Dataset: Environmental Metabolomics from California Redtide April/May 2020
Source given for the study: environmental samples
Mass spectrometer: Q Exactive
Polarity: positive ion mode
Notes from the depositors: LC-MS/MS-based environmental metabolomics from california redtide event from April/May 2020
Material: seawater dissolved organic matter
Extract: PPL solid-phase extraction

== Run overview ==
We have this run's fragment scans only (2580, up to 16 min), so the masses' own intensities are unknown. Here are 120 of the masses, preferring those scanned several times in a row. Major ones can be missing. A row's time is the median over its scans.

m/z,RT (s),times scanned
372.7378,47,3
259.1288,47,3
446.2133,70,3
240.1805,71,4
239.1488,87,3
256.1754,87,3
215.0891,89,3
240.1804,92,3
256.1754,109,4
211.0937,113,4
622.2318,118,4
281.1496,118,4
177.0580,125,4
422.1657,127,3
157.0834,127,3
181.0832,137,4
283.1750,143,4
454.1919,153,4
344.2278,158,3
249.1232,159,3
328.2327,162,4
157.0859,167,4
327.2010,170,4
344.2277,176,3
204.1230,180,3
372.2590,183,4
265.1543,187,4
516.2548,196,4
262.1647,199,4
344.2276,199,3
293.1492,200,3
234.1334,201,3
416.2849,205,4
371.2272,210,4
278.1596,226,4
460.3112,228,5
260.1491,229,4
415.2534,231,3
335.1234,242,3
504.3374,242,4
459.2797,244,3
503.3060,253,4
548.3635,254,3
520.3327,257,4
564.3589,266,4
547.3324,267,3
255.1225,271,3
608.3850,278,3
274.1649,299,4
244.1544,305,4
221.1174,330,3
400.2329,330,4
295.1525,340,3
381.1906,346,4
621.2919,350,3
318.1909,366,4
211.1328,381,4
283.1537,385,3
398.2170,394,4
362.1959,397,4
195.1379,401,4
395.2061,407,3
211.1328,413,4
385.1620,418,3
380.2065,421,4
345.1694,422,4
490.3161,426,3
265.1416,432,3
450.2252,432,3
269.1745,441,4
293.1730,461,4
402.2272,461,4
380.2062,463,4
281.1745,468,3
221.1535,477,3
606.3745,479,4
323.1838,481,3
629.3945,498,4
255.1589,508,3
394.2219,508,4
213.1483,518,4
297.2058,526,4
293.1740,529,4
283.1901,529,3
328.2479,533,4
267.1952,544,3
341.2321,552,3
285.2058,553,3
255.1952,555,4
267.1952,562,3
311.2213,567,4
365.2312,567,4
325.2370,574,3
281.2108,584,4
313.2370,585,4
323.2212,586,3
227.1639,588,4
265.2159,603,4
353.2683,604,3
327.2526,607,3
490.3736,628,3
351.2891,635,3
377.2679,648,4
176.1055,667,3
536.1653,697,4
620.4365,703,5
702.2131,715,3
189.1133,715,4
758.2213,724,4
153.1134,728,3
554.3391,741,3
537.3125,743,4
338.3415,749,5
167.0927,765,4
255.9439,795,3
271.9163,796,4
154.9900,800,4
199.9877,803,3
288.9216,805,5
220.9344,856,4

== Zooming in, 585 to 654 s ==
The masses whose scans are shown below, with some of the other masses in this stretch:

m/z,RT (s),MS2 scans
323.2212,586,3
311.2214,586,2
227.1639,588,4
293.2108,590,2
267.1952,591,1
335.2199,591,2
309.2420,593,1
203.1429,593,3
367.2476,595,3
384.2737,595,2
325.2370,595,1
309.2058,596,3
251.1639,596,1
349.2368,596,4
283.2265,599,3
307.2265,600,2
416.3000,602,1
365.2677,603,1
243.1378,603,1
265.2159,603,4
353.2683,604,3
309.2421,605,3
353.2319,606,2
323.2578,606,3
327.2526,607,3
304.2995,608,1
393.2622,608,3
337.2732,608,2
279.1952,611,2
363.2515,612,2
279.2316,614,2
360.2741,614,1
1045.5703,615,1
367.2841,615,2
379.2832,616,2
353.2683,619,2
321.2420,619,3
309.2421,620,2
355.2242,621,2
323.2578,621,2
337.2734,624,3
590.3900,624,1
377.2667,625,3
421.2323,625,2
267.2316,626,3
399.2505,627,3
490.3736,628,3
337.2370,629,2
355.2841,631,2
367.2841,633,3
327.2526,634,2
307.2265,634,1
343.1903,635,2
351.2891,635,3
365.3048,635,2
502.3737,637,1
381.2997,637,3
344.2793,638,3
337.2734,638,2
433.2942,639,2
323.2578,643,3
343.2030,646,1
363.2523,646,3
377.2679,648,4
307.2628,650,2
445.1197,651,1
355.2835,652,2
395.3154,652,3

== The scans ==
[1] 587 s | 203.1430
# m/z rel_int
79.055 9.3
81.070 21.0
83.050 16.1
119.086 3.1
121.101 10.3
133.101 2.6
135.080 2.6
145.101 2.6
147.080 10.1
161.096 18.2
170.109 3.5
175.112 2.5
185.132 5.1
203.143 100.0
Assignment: The ion is C14H19O+. Estimated probability 1.00.
Fragment ions: 79.055 = C6H7+; 81.070 = C6H9+; 83.050 = C5H7O+; 119.086 = C9H11+ (loss of C5H8O); 147.080 = C10H11O+ (loss of C4H8); 161.096 = C11H13O+ (loss of C3H6); 170.109 = C13H14+•; 175.112 = C12H15O+ (loss of C2H4); 185.132 = C14H17+ (loss of H2O); 203.143 = C14H19O+ (precursor)

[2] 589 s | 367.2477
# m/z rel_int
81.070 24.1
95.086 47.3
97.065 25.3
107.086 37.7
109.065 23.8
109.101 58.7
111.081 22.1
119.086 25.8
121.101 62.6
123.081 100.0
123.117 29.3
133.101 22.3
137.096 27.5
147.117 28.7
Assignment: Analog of 6-Oxocativic acid (CC1=CC(=O)C2C(C)(C)CCCC2(C)C1CCC(C)CC(=O)O); mass difference +46.0055, +CH2O2. That gives C21H34O5 ([M+H]+). The formula is firmer than the structure.
Fragment ions: 81.070 = C6H9+; 95.086 = C7H11+; 97.065 = C6H9O+; 107.086 = C8H11+; 109.065 = C7H9O+; 109.101 = C8H13+; 119.086 = C9H11+; 123.117 = C9H15+; 147.117 = C11H15+

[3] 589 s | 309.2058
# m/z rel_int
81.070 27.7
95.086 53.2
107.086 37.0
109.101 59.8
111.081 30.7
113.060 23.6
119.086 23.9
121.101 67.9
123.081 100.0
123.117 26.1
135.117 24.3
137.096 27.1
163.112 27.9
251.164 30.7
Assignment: The ion is C18H29O4+. Estimated probability 0.98.
Fragment ions: 81.070 = C6H9+; 95.086 = C7H11+; 107.086 = C8H11+; 109.101 = C8H13+; 111.081 = C7H11O+; 113.060 = C6H9O2+; 119.086 = C9H11+; 123.117 = C9H15+; 163.112 = C11H15O+; 251.164 = C15H23O3+ (loss of C3H6O)

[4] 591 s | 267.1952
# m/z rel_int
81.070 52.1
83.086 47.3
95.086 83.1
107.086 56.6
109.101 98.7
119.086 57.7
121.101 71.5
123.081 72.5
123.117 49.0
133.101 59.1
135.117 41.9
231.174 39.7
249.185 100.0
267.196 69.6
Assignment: The ion is C16H27O3+. Estimated probability 0.97.
Fragment ions: 81.070 = C6H9+; 83.086 = C6H11+; 95.086 = C7H11+; 107.086 = C8H11+; 109.101 = C8H13+; 119.086 = C9H11+; 123.117 = C9H15+; 231.174 = C16H23O+ (loss of 2 H2O); 249.185 = C16H25O2+ (loss of H2O); 267.196 = C16H27O3+ (precursor)

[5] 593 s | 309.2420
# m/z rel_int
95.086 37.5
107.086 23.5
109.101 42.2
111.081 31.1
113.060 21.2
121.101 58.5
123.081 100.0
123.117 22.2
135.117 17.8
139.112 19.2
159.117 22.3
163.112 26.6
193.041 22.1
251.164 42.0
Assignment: The ion is C19H33O3+. Estimated probability 1.00.
Fragment ions: 95.086 = C7H11+; 107.086 = C8H11+; 109.101 = C8H13+; 111.081 = C7H11O+; 113.060 = C6H9O2+; 123.117 = C9H15+; 139.112 = C9H15O+; 159.117 = C12H15+; 163.112 = C11H15O+; 251.164 = C15H23O3+ (loss of C4H10)

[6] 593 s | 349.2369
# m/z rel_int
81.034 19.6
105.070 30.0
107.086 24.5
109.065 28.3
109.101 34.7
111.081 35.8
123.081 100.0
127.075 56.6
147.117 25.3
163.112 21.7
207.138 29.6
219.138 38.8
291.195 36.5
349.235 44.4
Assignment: The ion is C21H33O4+. Estimated probability 1.00.
Fragment ions: 81.034 = C5H5O+; 105.070 = C8H9+; 107.086 = C8H11+; 109.065 = C7H9O+; 109.101 = C8H13+; 111.081 = C7H11O+; 127.075 = C7H11O2+; 147.117 = C11H15+; 163.112 = C11H15O+; 207.138 = C13H19O2+; 219.138 = C14H19O2+; 349.235 = C21H33O4+ (precursor)

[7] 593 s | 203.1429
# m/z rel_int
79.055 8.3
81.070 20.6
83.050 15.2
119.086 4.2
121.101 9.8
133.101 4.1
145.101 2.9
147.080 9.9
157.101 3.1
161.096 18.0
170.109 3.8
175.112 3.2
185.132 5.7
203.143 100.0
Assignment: The ion is C14H19O+. Estimated probability 1.00.
Fragment ions: 79.055 = C6H7+; 81.070 = C6H9+; 83.050 = C5H7O+; 119.086 = C9H11+ (loss of C5H8O); 147.080 = C10H11O+ (loss of C4H8); 157.101 = C12H13+ (loss of C2H6O); 161.096 = C11H13O+ (loss of C3H6); 170.109 = C13H14+•; 175.112 = C12H15O+ (loss of C2H4); 185.132 = C14H17+ (loss of H2O); 203.143 = C14H19O+ (precursor)

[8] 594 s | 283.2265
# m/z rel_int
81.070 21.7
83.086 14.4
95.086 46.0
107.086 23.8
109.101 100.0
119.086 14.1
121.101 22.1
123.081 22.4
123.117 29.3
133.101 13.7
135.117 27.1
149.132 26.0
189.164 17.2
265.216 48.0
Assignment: The ion is C17H31O3+. Estimated probability 0.99.
Fragment ions: 81.070 = C6H9+; 83.086 = C6H11+; 95.086 = C7H11+; 107.086 = C8H11+; 109.101 = C8H13+; 119.086 = C9H11+; 123.117 = C9H15+; 149.132 = C11H17+; 189.164 = C14H21+; 265.216 = C17H29O2+ (loss of H2O)

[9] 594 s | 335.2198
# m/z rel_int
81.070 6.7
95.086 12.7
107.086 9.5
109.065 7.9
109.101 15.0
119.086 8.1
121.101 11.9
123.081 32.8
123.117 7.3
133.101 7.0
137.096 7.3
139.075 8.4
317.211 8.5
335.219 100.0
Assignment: The ion is C18H32NaO4+. This ion alone may not settle the call. Estimated probability 0.97.
Fragment ions: 81.070 = C6H9+; 95.086 = C7H11+; 107.086 = C8H11+; 109.065 = C7H9O+; 109.101 = C8H13+; 119.086 = C9H11+; 123.117 = C9H15+; 139.075 = C8H11O2+; 335.219 = C18H32NaO4+ (precursor)

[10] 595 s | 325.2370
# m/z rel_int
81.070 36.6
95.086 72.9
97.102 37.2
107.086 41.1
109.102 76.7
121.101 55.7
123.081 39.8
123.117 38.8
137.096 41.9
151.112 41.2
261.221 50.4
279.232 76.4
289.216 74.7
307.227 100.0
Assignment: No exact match. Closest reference: FA 18:2;O3 ([M+H-H2O]+ 311.2217), shifted by +14.0157 (+CH2). Ion formula C19H33O4+. The formula is firmer than the structure.
Fragment ions: 81.070 = C6H9+; 95.086 = C7H11+; 97.102 = C7H13+; 107.086 = C8H11+; 109.102 = C8H13+; 123.117 = C9H15+; 151.112 = C10H15O+; 289.216 = C19H29O2+ (loss of 2 H2O); 307.227 = C19H31O3+ (loss of H2O)

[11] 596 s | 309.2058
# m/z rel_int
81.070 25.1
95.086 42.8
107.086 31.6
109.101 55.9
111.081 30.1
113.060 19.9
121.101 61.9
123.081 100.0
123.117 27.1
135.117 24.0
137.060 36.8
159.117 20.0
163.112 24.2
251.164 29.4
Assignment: The ion is C18H29O4+. Estimated probability 0.98.
Fragment ions: 81.070 = C6H9+; 95.086 = C7H11+; 107.086 = C8H11+; 109.101 = C8H13+; 111.081 = C7H11O+; 113.060 = C6H9O2+; 123.117 = C9H15+; 137.060 = C8H9O2+; 159.117 = C12H15+; 163.112 = C11H15O+; 251.164 = C15H23O3+ (loss of C3H6O)

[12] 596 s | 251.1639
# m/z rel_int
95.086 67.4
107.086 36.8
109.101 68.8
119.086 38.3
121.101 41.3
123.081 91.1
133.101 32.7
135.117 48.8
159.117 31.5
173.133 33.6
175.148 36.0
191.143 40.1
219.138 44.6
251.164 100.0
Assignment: The ion is C15H23O3+. Estimated probability 1.00.
Fragment ions: 95.086 = C7H11+; 107.086 = C8H11+; 109.101 = C8H13+; 119.086 = C9H11+; 159.117 = C12H15+ (loss of C3H8O3); 173.133 = C13H17+ (loss of C2H6O3); 175.148 = C13H19+ (loss of C2H4O3); 191.143 = C13H19O+ (loss of C2H4O2); 219.138 = C14H19O2+ (loss of CH4O); 251.164 = C15H23O3+ (precursor)

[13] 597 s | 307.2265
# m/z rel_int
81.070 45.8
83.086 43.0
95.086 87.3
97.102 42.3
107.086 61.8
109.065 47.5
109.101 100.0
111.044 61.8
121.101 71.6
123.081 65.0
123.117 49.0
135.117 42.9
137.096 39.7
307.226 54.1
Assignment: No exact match. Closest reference: FA 18:3;O2 ([M+H-H2O]+ 293.2111), shifted by +14.0157 (+CH2). Ion formula C19H31O3+. Most simply one more CH2 (methylated form or homolog), position undetermined. The scaffold is a hypothesis.
Fragment ions: 81.070 = C6H9+; 83.086 = C6H11+; 95.086 = C7H11+; 97.102 = C7H13+; 107.086 = C8H11+; 109.065 = C7H9O+; 109.101 = C8H13+; 123.117 = C9H15+; 307.226 = C19H31O3+ (precursor)

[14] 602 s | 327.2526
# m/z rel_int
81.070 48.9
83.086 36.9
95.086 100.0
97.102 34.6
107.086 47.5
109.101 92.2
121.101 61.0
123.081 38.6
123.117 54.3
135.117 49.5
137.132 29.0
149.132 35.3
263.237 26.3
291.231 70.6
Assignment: The ion is C19H35O4+. Estimated probability 1.00.
Fragment ions: 81.070 = C6H9+; 83.086 = C6H11+; 95.086 = C7H11+; 97.102 = C7H13+; 107.086 = C8H11+; 109.101 = C8H13+; 123.117 = C9H15+; 137.132 = C10H17+; 149.132 = C11H17+; 263.237 = C18H31O+ (loss of CH2O2 + H2O)

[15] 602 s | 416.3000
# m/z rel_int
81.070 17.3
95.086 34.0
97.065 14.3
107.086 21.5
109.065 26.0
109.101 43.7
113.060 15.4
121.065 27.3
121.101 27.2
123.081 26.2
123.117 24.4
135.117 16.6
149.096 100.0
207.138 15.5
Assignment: Ion C22H42NO6+, likely [M+NH4]+ of C22H38O6; structure open. Estimated probability 0.81.
Fragment ions: 81.070 = C6H9+; 95.086 = C7H11+; 97.065 = C6H9O+; 107.086 = C8H11+; 109.065 = C7H9O+; 109.101 = C8H13+; 113.060 = C6H9O2+; 121.065 = C8H9O+; 123.117 = C9H15+; 149.096 = C10H13O+; 207.138 = C13H19O2+

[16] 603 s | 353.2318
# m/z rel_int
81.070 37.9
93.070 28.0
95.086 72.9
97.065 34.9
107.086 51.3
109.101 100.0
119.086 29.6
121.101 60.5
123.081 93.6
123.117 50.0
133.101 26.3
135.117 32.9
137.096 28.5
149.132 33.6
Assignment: The ion is C20H33O5+. This ion alone may not settle the call. Estimated probability 0.97.
Fragment ions: 81.070 = C6H9+; 93.070 = C7H9+; 95.086 = C7H11+; 97.065 = C6H9O+; 107.086 = C8H11+; 109.101 = C8H13+; 119.086 = C9H11+; 123.117 = C9H15+; 149.132 = C11H17+

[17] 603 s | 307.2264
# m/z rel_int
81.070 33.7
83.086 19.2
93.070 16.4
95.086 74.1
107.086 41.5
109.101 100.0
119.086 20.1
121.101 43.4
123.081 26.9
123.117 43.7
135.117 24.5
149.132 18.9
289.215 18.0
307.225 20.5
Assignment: The ion is C19H31O3+. Estimated probability 1.00.
Fragment ions: 81.070 = C6H9+; 83.086 = C6H11+; 93.070 = C7H9+; 95.086 = C7H11+; 107.086 = C8H11+; 109.101 = C8H13+; 119.086 = C9H11+; 123.117 = C9H15+; 149.132 = C11H17+; 307.225 = C19H31O3+ (precursor)

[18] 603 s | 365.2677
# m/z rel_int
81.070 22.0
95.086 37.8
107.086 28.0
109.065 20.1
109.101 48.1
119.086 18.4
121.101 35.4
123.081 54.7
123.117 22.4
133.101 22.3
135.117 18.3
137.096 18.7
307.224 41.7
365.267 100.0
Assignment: Small ions: 123.117 C9H15+, 119.086 C9H11+, 109.101 C8H13+, 109.065 C7H9O+, 107.086 C8H11+, 95.086 C7H11+, 81.070 C6H9+. No confident formula. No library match.

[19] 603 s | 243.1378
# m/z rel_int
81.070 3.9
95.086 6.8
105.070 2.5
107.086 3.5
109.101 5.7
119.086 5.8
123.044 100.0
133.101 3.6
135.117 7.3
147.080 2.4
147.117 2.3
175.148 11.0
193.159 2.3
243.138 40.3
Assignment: The ion is C16H19O2+. Estimated probability 0.99.
Fragment ions: 95.086 = C7H11+; 109.101 = C8H13+; 119.086 = C9H11+; 123.044 = C7H7O2+; 243.138 = C16H19O2+ (precursor)

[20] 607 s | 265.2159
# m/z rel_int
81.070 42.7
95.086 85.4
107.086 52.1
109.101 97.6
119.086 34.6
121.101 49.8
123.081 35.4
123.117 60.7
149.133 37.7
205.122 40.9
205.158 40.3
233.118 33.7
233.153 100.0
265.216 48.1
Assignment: The ion is C17H29O2+. Estimated probability 0.99.
Fragment ions: 81.070 = C6H9+; 95.086 = C7H11+; 107.086 = C8H11+; 109.101 = C8H13+; 119.086 = C9H11+; 123.117 = C9H15+; 149.133 = C11H17+; 205.158 = C14H21O+ (loss of C3H8O); 265.216 = C17H29O2+ (precursor)

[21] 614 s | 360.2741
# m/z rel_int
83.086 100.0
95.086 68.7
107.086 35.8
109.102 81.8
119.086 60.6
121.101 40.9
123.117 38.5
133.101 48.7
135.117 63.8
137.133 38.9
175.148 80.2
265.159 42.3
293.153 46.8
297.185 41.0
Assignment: Ion C19H38NO5+, likely [M+NH4]+ of C19H34O5; structure open. Estimated probability 0.88.
Fragment ions: 83.086 = C6H11+; 95.086 = C7H11+; 107.086 = C8H11+; 109.102 = C8H13+; 119.086 = C9H11+; 123.117 = C9H15+; 137.133 = C10H17+; 175.148 = C13H19+

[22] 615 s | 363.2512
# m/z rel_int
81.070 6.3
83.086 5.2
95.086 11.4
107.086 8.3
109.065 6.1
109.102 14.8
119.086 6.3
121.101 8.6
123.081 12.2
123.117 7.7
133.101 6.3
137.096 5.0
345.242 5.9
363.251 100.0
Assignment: Neutral losses: H2O to 345.242. Small ions: 123.117 C9H15+, 119.086 C9H11+, 109.102 C8H13+, 109.065 C7H9O+, 107.086 C8H11+, 95.086 C7H11+, 83.086 C6H11+, 81.070 C6H9+. No confident formula. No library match.

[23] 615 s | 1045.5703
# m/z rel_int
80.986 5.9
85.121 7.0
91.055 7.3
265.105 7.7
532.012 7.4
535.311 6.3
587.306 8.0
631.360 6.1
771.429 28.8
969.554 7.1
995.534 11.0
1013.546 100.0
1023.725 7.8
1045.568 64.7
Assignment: Tentative composition C54H86NaO18+. Estimated probability 0.67.
Fragment ions: 91.055 = C7H7+; 265.105 = C12H18NaO5+; 587.306 = C27H48NaO12+; 631.360 = C37H52NaO7+; 771.429 = C41H64NaO12+; 969.554 = C52H82NaO15+ (loss of C2H4O3); 1013.546 = C53H82NaO17+ (loss of CH4O); 1045.568 = C54H86NaO18+ (precursor)

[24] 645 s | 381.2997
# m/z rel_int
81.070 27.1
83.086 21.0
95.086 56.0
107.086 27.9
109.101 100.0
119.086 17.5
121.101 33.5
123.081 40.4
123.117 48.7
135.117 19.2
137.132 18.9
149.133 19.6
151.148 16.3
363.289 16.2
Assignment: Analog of S-Methoprene (COC(C)(C)CCCC(C)C=CC=C(C)CC(=O)OC(C)C); mass difference +70.0419, +C4H6O. Formula C23H40O4, [M+H]+. The link is tentative.
Fragment ions: 81.070 = C6H9+; 83.086 = C6H11+; 95.086 = C7H11+; 107.086 = C8H11+; 109.101 = C8H13+; 123.117 = C9H15+; 137.132 = C10H17+; 149.133 = C11H17+

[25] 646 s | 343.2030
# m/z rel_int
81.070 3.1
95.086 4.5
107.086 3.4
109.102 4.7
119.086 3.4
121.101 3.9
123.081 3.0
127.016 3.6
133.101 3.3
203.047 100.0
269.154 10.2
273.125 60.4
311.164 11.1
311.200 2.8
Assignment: Ion C18H32O4P+, likely [M+H]+ of C18H31O4P; structure open. Estimated probability 0.84. Class: Organic phosphoric acids and derivatives.
Fragment ions: 95.086 = C7H11+; 109.102 = C8H13+; 203.047 = C8H12O4P+; 273.125 = C13H22O4P+ (loss of C5H10)
Ranked candidates for C18H31O4P [M+H]+: CCC(C)(C)c1ccc(OP(=O)(OC)OC)c(C(C)(C)CC)c1 (in silico) 20%; not listed 80%

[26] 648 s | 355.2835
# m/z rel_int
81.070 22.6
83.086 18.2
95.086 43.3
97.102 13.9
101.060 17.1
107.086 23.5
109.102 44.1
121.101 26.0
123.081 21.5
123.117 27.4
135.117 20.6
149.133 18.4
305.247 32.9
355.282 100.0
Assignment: Small ions: 149.133 C11H17+, 123.117 C9H15+, 109.102 C8H13+, 107.086 C8H11+, 101.060 C5H9O2+, 97.102 C7H13+, 95.086 C7H11+, 83.086 C6H11+, 81.070 C6H9+. No confident formula. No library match.

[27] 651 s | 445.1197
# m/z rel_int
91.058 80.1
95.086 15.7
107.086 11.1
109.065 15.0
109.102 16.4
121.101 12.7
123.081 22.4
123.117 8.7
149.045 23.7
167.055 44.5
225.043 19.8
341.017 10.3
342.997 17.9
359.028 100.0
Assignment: Reads as siloxane background ion. Estimated probability 0.61.

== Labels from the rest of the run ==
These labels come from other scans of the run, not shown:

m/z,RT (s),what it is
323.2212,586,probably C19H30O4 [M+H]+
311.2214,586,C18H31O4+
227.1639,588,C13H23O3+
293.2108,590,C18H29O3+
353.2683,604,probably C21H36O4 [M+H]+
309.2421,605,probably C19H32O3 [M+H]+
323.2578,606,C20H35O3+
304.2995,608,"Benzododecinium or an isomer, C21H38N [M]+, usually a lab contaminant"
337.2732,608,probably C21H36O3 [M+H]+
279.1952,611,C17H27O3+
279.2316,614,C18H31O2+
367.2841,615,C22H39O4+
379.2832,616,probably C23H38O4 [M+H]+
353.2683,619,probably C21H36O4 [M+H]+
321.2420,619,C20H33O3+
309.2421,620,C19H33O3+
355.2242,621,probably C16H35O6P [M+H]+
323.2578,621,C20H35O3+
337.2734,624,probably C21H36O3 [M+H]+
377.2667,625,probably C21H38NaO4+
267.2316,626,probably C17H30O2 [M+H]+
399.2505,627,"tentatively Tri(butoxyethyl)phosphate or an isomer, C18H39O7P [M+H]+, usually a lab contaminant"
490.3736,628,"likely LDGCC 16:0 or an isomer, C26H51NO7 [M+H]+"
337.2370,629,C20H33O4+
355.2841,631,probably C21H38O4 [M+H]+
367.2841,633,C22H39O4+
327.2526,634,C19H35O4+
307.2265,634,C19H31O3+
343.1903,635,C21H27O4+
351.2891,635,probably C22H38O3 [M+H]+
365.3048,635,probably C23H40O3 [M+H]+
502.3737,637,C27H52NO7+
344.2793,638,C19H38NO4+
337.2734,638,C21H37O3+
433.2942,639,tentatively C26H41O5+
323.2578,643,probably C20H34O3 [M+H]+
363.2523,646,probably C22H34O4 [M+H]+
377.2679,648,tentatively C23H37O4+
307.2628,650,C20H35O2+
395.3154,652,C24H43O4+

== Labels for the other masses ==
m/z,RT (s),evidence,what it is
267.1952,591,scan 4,C16H27O3+
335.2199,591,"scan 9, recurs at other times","probably C18H32NaO4+ (perhaps background, or a peak's tail)"
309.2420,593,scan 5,C19H33O3+
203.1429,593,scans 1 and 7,C14H19O+
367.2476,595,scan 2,probably C21H34O5 [M+H]+
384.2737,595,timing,probably [M+NH4]+ of the molecule that gives 367.2476 (C21H34O5)
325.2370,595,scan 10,C19H33O4+
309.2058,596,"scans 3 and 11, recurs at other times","C18H29O4+ (perhaps background, or a peak's tail)"
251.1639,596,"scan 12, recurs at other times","C15H23O3+ (perhaps background, or a peak's tail)"
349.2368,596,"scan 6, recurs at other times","C21H33O4+ (perhaps background, or a peak's tail)"
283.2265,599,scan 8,C17H31O3+
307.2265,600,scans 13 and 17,C19H31O3+
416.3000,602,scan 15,probably C22H38O6 [M+NH4]+
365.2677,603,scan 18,no label
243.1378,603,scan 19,C16H19O2+
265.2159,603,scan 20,C17H29O2+
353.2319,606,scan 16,probably C20H33O5+
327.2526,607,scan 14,C19H35O4+
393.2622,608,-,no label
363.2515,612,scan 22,no label
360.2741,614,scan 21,probably C19H34O5 [M+NH4]+
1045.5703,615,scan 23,tentatively C54H86NaO18+
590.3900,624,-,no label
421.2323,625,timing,"probably [M+Na]+ of the molecule that gives 399.2505 (tentatively Tri(butoxyethyl)phosphate or an isomer), usually a lab contaminant"
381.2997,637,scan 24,probably C23H40O4 [M+H]+
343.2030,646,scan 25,probably C18H31O4P [M+H]+
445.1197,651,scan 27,probably a siloxane background ion
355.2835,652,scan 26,no label

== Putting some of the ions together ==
- At 595 s, 2 masses probably come from one molecule, C21H34O5: 367.2476 [M+H]+ and 384.2737 [M+NH4]+.
- At 627 s, 2 masses probably come from one molecule, tentatively Tri(butoxyethyl)phosphate or an isomer (C18H39O7P), usually a lab contaminant: 399.2505 [M+H]+ and 421.2323 [M+Na]+.